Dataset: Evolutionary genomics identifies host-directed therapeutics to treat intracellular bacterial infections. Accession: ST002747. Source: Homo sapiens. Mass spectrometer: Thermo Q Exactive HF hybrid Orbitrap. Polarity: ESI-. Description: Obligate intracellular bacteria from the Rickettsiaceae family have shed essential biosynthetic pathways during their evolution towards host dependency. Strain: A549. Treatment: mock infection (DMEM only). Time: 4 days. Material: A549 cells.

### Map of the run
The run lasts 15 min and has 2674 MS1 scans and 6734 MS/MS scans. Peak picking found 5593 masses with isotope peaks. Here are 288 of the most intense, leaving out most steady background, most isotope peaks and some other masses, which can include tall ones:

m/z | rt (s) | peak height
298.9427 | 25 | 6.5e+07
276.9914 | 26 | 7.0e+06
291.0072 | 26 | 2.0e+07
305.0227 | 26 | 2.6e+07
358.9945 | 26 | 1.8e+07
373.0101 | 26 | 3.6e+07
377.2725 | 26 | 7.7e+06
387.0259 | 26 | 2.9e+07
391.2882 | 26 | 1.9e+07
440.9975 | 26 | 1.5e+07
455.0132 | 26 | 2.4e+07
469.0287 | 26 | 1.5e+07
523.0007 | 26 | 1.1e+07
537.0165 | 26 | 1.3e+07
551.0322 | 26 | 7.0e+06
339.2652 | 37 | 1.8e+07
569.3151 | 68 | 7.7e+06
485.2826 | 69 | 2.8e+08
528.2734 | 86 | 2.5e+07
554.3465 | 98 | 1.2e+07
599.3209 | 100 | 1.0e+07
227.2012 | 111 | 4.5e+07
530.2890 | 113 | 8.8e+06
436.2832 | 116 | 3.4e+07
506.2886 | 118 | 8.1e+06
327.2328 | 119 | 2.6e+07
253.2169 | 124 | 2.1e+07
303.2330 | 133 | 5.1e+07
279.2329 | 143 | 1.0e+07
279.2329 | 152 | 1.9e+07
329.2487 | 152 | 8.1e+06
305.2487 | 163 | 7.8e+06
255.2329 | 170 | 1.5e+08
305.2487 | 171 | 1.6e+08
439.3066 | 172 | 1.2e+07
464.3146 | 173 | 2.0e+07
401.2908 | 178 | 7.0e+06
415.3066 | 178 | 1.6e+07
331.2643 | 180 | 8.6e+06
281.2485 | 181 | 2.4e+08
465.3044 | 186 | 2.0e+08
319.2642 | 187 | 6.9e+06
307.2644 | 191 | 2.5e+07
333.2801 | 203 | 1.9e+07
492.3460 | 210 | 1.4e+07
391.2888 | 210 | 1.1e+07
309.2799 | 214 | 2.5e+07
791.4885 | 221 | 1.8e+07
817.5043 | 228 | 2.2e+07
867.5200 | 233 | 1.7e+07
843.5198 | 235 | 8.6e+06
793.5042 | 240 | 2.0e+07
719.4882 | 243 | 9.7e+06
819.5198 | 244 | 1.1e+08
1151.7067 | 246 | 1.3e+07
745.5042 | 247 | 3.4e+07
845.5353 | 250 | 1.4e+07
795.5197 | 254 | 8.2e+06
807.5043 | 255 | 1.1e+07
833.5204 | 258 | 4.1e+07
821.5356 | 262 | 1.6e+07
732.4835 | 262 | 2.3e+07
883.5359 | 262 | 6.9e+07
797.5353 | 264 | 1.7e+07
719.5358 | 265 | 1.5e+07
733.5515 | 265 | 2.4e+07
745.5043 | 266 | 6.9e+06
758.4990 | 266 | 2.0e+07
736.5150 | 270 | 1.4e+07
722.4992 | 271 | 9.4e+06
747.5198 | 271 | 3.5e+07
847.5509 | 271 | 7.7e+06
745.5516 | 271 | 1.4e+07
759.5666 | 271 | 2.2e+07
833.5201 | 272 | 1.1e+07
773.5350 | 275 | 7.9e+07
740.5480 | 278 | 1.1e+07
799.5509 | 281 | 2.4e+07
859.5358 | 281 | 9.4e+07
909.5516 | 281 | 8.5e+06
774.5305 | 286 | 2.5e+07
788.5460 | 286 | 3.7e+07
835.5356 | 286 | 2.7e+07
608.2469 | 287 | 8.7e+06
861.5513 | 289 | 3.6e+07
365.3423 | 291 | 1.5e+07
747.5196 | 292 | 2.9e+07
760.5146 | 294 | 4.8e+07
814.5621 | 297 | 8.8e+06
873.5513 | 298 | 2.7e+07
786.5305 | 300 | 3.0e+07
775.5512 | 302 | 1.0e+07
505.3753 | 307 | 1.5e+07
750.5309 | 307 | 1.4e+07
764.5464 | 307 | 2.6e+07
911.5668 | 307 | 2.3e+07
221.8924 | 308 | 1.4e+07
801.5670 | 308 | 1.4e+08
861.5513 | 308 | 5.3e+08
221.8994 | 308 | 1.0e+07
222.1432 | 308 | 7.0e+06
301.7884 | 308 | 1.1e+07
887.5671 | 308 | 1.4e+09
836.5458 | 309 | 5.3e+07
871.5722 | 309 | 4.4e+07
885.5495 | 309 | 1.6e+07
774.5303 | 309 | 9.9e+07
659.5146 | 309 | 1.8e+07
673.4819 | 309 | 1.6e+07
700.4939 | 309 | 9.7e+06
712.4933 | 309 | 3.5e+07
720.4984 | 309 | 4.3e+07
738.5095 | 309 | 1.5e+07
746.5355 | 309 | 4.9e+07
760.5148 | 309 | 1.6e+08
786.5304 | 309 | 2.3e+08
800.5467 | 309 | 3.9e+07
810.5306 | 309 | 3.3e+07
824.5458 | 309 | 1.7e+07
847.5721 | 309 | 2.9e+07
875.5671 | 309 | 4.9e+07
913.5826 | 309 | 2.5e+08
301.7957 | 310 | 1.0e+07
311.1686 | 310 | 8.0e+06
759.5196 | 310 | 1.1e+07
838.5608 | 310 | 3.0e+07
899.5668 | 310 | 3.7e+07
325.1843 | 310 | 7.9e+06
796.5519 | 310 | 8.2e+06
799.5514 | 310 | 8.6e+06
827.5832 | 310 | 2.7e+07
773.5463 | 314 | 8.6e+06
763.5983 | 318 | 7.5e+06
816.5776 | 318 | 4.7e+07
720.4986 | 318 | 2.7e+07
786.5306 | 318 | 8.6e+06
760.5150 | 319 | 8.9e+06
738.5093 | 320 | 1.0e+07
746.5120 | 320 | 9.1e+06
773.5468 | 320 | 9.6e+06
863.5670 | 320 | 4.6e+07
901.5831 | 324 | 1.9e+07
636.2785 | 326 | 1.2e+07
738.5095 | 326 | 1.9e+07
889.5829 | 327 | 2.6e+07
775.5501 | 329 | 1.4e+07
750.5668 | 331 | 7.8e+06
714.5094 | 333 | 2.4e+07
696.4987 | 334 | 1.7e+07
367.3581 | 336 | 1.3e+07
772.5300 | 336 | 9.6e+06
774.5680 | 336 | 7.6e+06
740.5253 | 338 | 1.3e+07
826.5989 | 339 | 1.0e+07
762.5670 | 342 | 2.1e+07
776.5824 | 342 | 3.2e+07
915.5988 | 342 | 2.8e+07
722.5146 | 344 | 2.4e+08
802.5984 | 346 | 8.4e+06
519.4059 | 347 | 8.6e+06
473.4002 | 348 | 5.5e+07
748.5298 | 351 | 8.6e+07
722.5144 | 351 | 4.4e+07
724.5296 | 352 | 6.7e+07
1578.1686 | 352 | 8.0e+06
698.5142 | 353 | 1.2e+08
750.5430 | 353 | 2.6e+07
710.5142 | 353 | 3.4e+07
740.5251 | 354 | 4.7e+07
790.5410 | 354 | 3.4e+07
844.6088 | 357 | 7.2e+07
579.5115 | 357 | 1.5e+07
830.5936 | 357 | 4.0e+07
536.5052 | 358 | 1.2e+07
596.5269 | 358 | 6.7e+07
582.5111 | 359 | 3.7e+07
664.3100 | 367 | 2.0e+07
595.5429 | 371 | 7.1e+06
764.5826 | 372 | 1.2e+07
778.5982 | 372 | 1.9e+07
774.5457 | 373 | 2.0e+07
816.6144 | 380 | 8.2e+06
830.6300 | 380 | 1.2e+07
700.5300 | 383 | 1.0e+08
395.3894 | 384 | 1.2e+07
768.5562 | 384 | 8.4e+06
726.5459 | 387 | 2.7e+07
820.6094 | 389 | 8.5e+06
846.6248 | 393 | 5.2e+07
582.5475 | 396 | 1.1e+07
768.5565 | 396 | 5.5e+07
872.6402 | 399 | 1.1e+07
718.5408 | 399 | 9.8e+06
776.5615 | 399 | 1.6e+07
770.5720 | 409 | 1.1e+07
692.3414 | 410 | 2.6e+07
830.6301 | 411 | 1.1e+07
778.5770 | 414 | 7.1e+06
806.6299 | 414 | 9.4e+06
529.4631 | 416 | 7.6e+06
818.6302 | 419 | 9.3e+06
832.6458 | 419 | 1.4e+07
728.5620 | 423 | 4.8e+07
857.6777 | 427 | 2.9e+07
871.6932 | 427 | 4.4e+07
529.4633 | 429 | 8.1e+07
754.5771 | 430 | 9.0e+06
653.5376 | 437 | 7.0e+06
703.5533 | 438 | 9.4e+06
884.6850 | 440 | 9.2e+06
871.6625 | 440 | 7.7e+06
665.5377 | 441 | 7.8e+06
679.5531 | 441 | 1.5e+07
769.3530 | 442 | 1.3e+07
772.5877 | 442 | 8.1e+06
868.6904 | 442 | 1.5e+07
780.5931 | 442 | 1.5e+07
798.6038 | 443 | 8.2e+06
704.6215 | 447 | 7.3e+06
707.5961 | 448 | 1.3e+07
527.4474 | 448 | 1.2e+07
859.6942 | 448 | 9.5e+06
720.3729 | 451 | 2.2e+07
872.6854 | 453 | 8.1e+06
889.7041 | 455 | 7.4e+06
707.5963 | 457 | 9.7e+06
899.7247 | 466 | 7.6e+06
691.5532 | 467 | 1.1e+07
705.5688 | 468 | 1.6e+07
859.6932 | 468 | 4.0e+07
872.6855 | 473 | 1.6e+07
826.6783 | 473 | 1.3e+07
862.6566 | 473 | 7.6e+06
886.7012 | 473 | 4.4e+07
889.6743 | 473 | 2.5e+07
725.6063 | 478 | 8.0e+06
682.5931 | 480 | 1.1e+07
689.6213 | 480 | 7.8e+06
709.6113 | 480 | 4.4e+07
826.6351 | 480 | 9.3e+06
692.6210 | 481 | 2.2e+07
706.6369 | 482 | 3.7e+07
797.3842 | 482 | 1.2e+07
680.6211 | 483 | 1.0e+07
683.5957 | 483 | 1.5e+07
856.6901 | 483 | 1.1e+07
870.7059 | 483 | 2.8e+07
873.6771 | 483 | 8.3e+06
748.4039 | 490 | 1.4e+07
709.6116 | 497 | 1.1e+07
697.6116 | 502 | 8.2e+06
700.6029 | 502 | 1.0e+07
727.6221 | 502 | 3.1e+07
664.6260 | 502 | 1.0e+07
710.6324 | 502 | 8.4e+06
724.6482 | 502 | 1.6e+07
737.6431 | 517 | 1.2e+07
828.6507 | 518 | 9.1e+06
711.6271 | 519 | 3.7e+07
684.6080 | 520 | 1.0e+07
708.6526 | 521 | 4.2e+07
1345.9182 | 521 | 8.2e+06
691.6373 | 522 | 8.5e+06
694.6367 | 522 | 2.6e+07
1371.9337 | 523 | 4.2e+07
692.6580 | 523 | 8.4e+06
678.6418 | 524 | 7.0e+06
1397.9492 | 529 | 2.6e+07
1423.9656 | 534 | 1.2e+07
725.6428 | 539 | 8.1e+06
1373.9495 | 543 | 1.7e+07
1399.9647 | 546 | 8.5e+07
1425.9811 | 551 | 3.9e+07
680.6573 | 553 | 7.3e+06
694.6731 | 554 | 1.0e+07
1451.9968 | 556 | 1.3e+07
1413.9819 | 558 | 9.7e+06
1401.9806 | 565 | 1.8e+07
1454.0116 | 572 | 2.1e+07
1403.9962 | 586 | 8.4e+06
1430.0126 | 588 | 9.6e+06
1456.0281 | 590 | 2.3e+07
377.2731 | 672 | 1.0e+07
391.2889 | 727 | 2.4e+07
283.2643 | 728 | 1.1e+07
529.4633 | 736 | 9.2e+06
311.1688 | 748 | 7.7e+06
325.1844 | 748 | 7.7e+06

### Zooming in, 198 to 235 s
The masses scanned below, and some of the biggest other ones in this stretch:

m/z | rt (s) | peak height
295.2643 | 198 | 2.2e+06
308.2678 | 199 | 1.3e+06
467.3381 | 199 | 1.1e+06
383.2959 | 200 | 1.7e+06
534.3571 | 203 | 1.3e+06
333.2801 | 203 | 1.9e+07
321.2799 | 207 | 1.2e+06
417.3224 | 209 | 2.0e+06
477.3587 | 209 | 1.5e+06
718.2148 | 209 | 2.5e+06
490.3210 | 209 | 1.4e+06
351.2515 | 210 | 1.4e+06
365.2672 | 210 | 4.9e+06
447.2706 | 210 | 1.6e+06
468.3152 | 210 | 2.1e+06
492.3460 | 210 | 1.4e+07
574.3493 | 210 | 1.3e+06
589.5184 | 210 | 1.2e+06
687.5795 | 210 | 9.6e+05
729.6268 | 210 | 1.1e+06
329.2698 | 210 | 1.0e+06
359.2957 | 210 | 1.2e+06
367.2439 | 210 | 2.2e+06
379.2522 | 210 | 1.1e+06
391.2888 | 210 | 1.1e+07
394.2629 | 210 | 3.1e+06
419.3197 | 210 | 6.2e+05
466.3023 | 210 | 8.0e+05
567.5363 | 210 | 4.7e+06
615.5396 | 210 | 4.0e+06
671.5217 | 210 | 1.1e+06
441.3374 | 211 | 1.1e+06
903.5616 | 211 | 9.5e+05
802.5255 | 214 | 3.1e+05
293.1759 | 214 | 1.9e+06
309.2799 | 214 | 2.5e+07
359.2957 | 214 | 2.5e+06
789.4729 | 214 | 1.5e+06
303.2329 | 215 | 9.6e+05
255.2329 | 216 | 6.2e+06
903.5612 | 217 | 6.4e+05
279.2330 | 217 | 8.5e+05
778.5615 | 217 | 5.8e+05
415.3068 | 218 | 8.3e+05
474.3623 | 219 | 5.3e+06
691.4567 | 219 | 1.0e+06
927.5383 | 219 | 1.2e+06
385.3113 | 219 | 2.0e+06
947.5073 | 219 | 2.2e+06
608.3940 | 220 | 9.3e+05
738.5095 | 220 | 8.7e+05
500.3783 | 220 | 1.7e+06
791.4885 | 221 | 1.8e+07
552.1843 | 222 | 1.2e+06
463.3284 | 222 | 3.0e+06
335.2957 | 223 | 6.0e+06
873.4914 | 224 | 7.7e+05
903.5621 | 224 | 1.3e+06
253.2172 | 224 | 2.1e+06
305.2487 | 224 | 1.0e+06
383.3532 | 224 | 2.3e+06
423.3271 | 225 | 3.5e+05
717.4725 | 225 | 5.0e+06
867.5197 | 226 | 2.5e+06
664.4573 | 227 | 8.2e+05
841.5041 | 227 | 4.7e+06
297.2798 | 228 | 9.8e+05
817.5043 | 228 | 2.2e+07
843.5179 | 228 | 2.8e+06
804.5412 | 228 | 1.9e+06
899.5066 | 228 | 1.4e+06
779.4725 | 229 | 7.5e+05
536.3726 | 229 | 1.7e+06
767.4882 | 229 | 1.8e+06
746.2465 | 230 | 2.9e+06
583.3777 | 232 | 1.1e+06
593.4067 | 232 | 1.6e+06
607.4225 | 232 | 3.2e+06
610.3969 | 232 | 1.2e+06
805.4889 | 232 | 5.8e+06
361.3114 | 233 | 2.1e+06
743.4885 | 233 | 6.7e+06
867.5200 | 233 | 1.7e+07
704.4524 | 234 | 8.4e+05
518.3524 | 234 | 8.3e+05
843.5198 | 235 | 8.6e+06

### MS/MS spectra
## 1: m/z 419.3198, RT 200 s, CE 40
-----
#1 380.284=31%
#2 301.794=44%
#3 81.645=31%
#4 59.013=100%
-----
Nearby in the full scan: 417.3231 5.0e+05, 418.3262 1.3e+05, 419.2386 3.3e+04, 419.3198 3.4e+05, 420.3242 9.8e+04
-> Best ion formula, uncertain: C23H45O6-. The selected precursor is its M+2 isotope peak.

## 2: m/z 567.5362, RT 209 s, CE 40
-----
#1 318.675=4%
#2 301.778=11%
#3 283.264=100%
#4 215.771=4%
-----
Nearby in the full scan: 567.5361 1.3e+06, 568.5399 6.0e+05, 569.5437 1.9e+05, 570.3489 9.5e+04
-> Ion formula C36H71O4-; adduct and structure open.
Peak assignments: 283.264: C18H35O2-

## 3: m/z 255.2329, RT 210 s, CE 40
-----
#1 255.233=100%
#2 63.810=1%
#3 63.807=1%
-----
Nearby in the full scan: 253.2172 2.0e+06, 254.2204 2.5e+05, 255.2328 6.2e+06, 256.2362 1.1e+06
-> Best ion formula, uncertain: C16H31O2-. A better scan would help confirm this.

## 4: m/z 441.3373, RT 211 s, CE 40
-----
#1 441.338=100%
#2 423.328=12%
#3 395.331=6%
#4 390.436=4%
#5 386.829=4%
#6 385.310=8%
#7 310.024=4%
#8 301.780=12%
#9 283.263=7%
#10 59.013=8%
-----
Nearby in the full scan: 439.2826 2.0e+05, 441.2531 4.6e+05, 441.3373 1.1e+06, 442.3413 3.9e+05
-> Best ion formula, uncertain: C29H45O3-. A better scan would help confirm this.

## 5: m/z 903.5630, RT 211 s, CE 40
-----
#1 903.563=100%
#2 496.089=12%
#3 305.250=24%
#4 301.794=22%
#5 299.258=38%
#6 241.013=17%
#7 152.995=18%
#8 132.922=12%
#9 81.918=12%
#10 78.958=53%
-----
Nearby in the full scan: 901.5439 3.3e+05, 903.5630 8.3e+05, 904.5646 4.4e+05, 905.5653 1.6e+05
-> Ion formula C47H84O14P-; adduct and structure open.

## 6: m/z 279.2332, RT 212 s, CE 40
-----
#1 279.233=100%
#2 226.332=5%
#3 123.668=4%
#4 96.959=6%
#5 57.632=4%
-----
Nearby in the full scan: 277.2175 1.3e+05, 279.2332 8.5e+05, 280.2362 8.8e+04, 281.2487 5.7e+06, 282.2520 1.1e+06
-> Best ion formula, uncertain: C18H31O2-. A better scan would help confirm this.

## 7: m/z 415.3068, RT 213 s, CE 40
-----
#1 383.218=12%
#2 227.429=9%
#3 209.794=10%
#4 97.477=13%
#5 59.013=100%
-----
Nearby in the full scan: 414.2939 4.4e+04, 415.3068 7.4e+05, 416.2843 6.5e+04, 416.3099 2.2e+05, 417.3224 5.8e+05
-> Best ion formula, uncertain: C23H43O6-. A better scan would help confirm this.

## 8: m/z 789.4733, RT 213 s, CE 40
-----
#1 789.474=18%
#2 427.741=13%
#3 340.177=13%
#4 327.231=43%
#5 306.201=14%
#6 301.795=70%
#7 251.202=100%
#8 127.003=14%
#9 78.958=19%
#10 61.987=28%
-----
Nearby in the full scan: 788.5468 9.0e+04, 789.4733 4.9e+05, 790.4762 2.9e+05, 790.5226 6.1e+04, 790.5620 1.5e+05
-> Ion formula C44H70O10P-; adduct and structure open. A better scan would help confirm this.

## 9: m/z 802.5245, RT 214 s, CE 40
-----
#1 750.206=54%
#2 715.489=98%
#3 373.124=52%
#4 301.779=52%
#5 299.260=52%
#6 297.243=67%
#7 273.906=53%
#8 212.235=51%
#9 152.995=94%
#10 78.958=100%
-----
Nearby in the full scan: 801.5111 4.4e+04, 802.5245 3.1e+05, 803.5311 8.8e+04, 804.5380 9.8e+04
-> Best ion formula, uncertain: C42H77NO11P-. A better scan would help confirm this.

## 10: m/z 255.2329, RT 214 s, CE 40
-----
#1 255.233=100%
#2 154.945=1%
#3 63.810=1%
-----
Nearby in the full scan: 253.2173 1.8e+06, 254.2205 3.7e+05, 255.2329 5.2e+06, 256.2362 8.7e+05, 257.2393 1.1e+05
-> Best ion formula, uncertain: C16H31O2-. A better scan would help confirm this.

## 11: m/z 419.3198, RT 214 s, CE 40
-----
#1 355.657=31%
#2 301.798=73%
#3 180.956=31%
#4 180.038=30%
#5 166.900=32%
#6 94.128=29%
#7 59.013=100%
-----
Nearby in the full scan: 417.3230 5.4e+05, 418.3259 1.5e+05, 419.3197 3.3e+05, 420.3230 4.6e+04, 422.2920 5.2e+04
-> Best ion formula, uncertain: C23H45O6-. The selected precursor is its M+2 isotope peak.

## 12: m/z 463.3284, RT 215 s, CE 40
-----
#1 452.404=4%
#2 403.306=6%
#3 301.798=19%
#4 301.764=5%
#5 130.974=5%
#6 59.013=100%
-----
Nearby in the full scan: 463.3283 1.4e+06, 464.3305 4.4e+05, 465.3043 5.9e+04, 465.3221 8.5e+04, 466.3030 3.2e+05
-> Best ion formula, uncertain: C24H47O8-. A better scan would help confirm this.

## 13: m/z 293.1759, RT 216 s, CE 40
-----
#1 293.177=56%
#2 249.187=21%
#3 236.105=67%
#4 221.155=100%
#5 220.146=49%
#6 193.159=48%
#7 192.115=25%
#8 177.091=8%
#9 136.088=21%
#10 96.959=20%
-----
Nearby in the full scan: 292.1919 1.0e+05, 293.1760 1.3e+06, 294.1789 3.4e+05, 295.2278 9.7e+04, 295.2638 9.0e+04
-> Ranked ion formulas (unconfirmed): C17H25O4-, score 0.78. If C17H25O4-: assigned product ions: 221.155 C14H21O2-, 193.159 C13H21O-, 177.091 C11H13O2-. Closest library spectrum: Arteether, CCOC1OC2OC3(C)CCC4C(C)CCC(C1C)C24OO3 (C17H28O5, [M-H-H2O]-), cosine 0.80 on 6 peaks; too weak to name it.

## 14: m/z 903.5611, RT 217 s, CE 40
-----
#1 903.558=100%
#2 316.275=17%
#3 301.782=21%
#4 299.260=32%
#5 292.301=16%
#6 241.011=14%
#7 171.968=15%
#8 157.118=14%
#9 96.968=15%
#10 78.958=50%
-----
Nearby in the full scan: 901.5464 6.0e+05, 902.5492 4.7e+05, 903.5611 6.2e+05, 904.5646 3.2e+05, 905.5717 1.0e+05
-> Ion formula C47H84O14P-; adduct and structure open. A better scan would help confirm this.

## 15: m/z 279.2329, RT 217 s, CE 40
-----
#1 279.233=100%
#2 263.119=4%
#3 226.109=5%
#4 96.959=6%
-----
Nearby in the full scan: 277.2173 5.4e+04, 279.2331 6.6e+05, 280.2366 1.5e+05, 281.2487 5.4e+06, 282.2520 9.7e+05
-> Best ion formula, uncertain: C18H31O2-. A better scan would help confirm this.

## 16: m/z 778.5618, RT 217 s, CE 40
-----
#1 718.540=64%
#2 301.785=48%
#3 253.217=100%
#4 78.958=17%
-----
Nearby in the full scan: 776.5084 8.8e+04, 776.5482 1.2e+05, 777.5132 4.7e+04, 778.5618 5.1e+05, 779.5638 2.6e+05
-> Ion formula C41H81NO10P-; adduct and structure open.
Peak assignments: 253.217: C16H29O2-; 718.540: C39H77NO8P- (loss of C2H4O2)

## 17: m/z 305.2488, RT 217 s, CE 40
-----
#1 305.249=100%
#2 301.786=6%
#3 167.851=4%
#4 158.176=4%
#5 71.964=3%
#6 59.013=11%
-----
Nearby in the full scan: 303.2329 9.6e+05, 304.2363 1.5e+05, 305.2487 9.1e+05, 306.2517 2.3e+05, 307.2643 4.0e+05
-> Best ion formula, uncertain: C20H33O2-.

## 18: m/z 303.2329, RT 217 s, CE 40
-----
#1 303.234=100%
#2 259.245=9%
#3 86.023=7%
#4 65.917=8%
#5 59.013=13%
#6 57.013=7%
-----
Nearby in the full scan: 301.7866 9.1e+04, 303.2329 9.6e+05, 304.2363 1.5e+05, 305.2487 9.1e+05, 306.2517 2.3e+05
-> Best ion formula, uncertain: C20H31O2-. A better scan would help confirm this.

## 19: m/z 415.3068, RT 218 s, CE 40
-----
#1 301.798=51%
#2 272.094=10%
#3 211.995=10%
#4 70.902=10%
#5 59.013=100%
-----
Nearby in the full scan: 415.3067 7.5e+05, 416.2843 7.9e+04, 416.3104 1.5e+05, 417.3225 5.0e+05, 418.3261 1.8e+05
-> Best ion formula, uncertain: C23H43O6-. A better scan would help confirm this.

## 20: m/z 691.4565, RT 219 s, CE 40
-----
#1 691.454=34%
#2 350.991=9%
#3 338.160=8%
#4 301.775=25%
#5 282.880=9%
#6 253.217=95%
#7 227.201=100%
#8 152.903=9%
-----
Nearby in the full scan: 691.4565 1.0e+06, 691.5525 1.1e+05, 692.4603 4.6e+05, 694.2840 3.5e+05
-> C36H68O10P-; most likely C36H69O10P as [M-H]-. No structure assigned.
Peak assignments: 227.201: C14H27O2-; 253.217: C16H29O2-; 691.454: precursor

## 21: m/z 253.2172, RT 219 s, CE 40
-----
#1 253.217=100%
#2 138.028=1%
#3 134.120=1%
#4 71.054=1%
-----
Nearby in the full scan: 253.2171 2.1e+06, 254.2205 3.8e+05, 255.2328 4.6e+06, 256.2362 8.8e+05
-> Best ion formula, uncertain: C16H29O2-. A better scan would help confirm this.

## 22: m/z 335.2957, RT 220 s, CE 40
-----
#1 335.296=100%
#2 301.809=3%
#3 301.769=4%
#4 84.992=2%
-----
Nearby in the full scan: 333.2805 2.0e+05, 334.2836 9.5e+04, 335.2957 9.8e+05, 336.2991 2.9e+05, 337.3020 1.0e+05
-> Best ion formula, uncertain: C22H39O2-. May be an in-source fragment.

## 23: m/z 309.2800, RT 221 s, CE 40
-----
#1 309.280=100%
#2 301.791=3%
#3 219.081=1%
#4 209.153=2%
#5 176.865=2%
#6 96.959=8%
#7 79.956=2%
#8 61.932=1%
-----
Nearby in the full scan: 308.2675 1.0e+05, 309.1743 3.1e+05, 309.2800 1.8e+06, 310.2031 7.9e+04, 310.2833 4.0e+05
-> Best ion formula, uncertain: C20H37O2-. A better scan would help confirm this.

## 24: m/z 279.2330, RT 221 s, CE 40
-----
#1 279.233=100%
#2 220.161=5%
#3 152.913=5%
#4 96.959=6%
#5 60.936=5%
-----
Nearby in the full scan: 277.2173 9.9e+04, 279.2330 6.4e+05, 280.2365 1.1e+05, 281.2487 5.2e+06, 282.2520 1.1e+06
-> Best ion formula, uncertain: C18H31O2-. A better scan would help confirm this.

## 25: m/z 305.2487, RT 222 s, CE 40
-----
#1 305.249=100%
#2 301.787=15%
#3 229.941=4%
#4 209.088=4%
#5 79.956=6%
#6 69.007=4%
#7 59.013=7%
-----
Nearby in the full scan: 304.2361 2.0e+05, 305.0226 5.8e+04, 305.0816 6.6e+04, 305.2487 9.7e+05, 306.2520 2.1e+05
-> Best ion formula, uncertain: C20H33O2-. A better scan would help confirm this.

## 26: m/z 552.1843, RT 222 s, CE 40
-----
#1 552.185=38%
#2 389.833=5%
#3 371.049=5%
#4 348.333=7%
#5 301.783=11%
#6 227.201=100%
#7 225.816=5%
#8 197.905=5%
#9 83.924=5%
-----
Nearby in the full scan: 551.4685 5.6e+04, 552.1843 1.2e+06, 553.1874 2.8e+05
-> Ranked ion formulas (unconfirmed): C24H30N3O12-, score 0.36.

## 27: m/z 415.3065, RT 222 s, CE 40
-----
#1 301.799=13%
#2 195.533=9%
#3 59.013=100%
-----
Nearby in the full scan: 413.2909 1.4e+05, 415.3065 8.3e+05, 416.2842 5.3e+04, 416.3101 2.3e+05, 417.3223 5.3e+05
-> Best ion formula, uncertain: C23H43O6-. A better scan would help confirm this.

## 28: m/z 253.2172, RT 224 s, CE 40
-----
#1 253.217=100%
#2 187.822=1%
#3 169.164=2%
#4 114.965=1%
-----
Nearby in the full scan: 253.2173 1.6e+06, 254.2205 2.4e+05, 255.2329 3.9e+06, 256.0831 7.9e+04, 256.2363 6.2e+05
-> Best ion formula, uncertain: C16H29O2-. A better scan would help confirm this.

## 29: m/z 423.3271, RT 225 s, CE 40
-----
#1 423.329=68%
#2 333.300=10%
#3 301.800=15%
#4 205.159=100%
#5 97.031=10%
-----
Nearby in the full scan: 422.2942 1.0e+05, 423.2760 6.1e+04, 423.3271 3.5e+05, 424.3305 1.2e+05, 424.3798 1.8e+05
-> C29H43O2-; most likely C29H44O2 as [M-H]-. No structure assigned. Likely class: Benzene and substituted derivatives.
Peak assignments: 205.159: C14H21O-; 423.329: precursor
Structure candidates for C29H44O2 [M-H]-, most likely first: Antioxidant 702, CC(C)(C)c1cc(Cc2cc(C(C)(C)C)c(O)c(C(C)(C)C)c2)cc(C(C)(C)C)c1O, p=27%; CC(C)(C)c1cc(Cc2cc(C(C)(C)C)cc(C(C)(C)C)c2O)c(O)c(C(C)(C)C)c1, p=4%; CCCCCCCc1cc(C)cc(Cc2cc(C)cc(CCCCCCC)c2O)c1O, p=3%; none of these, p=66%

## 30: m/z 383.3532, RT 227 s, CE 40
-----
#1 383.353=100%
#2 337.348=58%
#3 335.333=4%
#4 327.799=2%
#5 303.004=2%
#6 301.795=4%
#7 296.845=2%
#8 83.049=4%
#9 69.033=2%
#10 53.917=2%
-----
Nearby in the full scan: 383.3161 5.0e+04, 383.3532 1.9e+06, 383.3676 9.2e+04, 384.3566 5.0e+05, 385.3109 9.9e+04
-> Ion formula C24H47O3-; adduct and structure open. A better scan would help confirm this.
Peak assignments: 83.049: C5H7O-; 335.333: C23H43O- (loss of CH4O2); 337.348: C23H45O- (loss of CH2O2); 383.353: precursor

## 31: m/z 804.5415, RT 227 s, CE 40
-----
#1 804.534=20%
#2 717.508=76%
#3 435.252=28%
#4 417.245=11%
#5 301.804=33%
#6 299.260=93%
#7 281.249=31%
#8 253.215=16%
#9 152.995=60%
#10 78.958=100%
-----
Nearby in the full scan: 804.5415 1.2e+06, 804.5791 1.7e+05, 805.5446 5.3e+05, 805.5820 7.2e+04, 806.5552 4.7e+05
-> Ion formula C42H79NO11P-; adduct and structure open. Likely class: Glycerophospholipids.
Peak assignments: 152.995: C3H6O5P-; 281.249: C18H33O2-; 299.260: C18H35O3-; 417.245: C31H31N-•; 435.252: C21H40O7P-; 717.508: C39H74O9P- (loss of C3H5NO2); 804.534: precursor

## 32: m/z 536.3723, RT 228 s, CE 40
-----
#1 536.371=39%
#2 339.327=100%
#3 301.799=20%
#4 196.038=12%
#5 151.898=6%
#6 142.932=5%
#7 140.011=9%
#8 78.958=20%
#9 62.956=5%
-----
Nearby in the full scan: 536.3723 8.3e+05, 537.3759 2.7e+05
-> lysophosphatidylethanolamine; LPE 22:0; C27H56NO7P; [M-H]-.
Peak assignments: 140.011: C2H7NO4P-; 196.038: C5H11NO5P-; 339.327: C22H43O2- (loss of C5H12NO5P); 536.371: precursor

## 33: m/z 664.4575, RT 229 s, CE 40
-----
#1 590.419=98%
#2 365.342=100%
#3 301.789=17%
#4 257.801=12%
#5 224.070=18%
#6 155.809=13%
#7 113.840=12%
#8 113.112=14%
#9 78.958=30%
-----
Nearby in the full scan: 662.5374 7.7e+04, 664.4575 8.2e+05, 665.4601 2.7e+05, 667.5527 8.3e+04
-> A weak lead: LPC 24:1, C32H64NO7P, [M+CH3COO]-.
Peak assignments: 78.958: O3P-; 224.070: C7H15NO5P-; 365.342: C24H45O2-; 590.419: C31H61NO7P- (loss of C3H6O2)

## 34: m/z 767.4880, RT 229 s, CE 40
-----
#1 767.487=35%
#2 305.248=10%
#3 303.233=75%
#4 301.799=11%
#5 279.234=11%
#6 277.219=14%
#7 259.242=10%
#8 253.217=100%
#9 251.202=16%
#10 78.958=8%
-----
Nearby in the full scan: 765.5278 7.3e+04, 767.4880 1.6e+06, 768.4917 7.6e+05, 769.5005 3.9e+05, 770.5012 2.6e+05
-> Lipid: PG 16:1_20:4 (C42H73O10P, [M-H]-).
Peak assignments: 78.958: O3P-; 251.202: C16H27O2-; 253.217: C16H29O2-; 259.242: C19H31-; 303.233: C20H31O2-; 305.248: C20H33O2-; 767.487: precursor

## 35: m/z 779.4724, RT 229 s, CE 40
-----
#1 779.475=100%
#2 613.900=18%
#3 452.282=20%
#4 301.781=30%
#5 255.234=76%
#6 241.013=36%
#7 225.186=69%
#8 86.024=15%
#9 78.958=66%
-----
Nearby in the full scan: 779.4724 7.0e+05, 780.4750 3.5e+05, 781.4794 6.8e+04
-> [M-H]- of PI 14:1_16:0, C39H73O13P (rule-based lipid annotation).
Peak assignments: 78.958: O3P-; 225.186: C14H25O2-; 779.475: precursor

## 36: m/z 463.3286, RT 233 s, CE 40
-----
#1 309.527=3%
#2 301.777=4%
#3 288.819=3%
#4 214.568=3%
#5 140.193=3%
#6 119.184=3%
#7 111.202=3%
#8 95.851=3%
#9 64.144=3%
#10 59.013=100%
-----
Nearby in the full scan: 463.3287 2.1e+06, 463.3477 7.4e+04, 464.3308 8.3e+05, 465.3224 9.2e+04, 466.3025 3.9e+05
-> Best ion formula, uncertain: C24H47O8-.

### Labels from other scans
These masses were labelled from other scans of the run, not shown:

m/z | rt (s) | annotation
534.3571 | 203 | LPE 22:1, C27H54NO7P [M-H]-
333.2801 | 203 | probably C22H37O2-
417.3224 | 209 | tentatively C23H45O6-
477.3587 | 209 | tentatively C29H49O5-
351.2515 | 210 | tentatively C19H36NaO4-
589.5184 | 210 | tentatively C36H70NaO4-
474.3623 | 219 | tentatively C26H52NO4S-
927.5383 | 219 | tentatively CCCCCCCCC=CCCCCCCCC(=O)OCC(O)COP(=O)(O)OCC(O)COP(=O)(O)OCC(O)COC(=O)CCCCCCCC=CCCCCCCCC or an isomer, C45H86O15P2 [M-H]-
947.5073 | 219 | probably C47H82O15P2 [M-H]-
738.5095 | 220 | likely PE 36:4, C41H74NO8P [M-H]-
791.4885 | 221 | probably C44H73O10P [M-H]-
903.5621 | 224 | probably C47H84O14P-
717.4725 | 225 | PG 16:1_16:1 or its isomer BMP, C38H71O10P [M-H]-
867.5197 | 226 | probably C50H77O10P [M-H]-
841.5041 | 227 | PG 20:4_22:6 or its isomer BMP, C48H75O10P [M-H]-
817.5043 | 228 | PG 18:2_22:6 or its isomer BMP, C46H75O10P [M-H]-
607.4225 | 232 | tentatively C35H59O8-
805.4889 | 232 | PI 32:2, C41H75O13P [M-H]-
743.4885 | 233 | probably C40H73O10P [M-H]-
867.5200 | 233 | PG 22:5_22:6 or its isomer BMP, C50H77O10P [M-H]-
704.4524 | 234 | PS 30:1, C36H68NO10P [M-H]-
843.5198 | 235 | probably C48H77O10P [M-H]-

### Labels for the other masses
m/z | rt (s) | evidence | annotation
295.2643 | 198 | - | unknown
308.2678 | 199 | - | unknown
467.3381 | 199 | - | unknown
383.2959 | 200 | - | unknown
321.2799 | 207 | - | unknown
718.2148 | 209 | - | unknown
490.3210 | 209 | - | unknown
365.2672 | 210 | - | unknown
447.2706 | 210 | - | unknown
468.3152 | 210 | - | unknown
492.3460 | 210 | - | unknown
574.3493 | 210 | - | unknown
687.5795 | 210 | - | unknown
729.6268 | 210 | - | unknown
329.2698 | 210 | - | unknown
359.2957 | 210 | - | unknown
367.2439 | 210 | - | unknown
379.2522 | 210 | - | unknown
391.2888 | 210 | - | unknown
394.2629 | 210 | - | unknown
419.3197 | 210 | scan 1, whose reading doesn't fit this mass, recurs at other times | unknown (perhaps background, or a peak's tail)
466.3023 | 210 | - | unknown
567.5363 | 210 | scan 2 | C36H71O4-
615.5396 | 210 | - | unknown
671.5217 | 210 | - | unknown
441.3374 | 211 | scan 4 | tentatively C29H45O3-
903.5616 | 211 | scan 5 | probably C47H84O14P-
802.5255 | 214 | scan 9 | tentatively C42H77NO11P-
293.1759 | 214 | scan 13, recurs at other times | unknown (perhaps background, or a peak's tail)
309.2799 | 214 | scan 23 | tentatively C20H37O2-
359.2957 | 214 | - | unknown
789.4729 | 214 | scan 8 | probably C44H70O10P-
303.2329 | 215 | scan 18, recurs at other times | tentatively C20H31O2- (perhaps background, or a peak's tail)
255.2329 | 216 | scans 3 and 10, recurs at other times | tentatively C16H31O2- (perhaps background, or a peak's tail)
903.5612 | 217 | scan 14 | probably C47H84O14P-
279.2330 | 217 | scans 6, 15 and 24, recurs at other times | tentatively C18H31O2- (perhaps background, or a peak's tail)
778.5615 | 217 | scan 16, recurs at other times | C41H81NO10P- (perhaps background, or a peak's tail)
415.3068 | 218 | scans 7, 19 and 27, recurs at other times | tentatively C23H43O6- (perhaps background, or a peak's tail)
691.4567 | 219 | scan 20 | probably C36H69O10P [M-H]-
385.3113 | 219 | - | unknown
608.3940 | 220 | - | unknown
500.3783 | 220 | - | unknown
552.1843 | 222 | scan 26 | unknown
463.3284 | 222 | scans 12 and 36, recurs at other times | tentatively C24H47O8- (perhaps background, or a peak's tail)
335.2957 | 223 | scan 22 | tentatively C22H39O2-
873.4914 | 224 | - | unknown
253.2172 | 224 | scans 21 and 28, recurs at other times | tentatively C16H29O2- (perhaps background, or a peak's tail)
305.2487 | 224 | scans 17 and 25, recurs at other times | tentatively C20H33O2- (perhaps background, or a peak's tail)
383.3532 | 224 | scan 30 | probably C24H47O3-
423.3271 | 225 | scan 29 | probably C29H44O2 [M-H]-
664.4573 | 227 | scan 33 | tentatively LPC 24:1, C32H64NO7P [M+CH3COO]-
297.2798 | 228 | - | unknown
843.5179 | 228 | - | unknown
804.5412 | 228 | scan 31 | C42H79NO11P-
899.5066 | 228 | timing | probably [M-H+CH3COONa]- of the molecule that gives 817.5043 (PG 18:2_22:6 or its isomer BMP)
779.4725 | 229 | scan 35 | PI 14:1_16:0, C39H73O13P [M-H]-
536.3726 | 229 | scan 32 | LPE 22:0, C27H56NO7P [M-H]-
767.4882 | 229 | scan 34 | PG 16:1_20:4 or its isomer BMP, C42H73O10P [M-H]-
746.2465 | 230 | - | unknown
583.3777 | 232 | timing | probably [M+Cl]- of the molecule that gives 607.4225 (tentatively C33H56O6)
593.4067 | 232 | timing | probably [M+HCOO]- of the molecule that gives 607.4225 (tentatively C33H56O6)
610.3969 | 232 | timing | probably [M+NO3]- of the molecule that gives 607.4225 (tentatively C33H56O6)
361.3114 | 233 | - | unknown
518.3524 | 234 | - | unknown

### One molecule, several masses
- At 228 s, 2 masses probably come from one molecule, PG 18:2_22:6 or its isomer BMP (C46H75O10P): 817.5043 [M-H]- and 899.5066 [M-H+CH3COONa]-.
- At 232 s, 4 masses probably come from one molecule, C33H56O6: 607.4225 [M+CH3COO]-, 593.4067 [M+HCOO]-, 583.3777 [M+Cl]- and 610.3969 [M+NO3]-.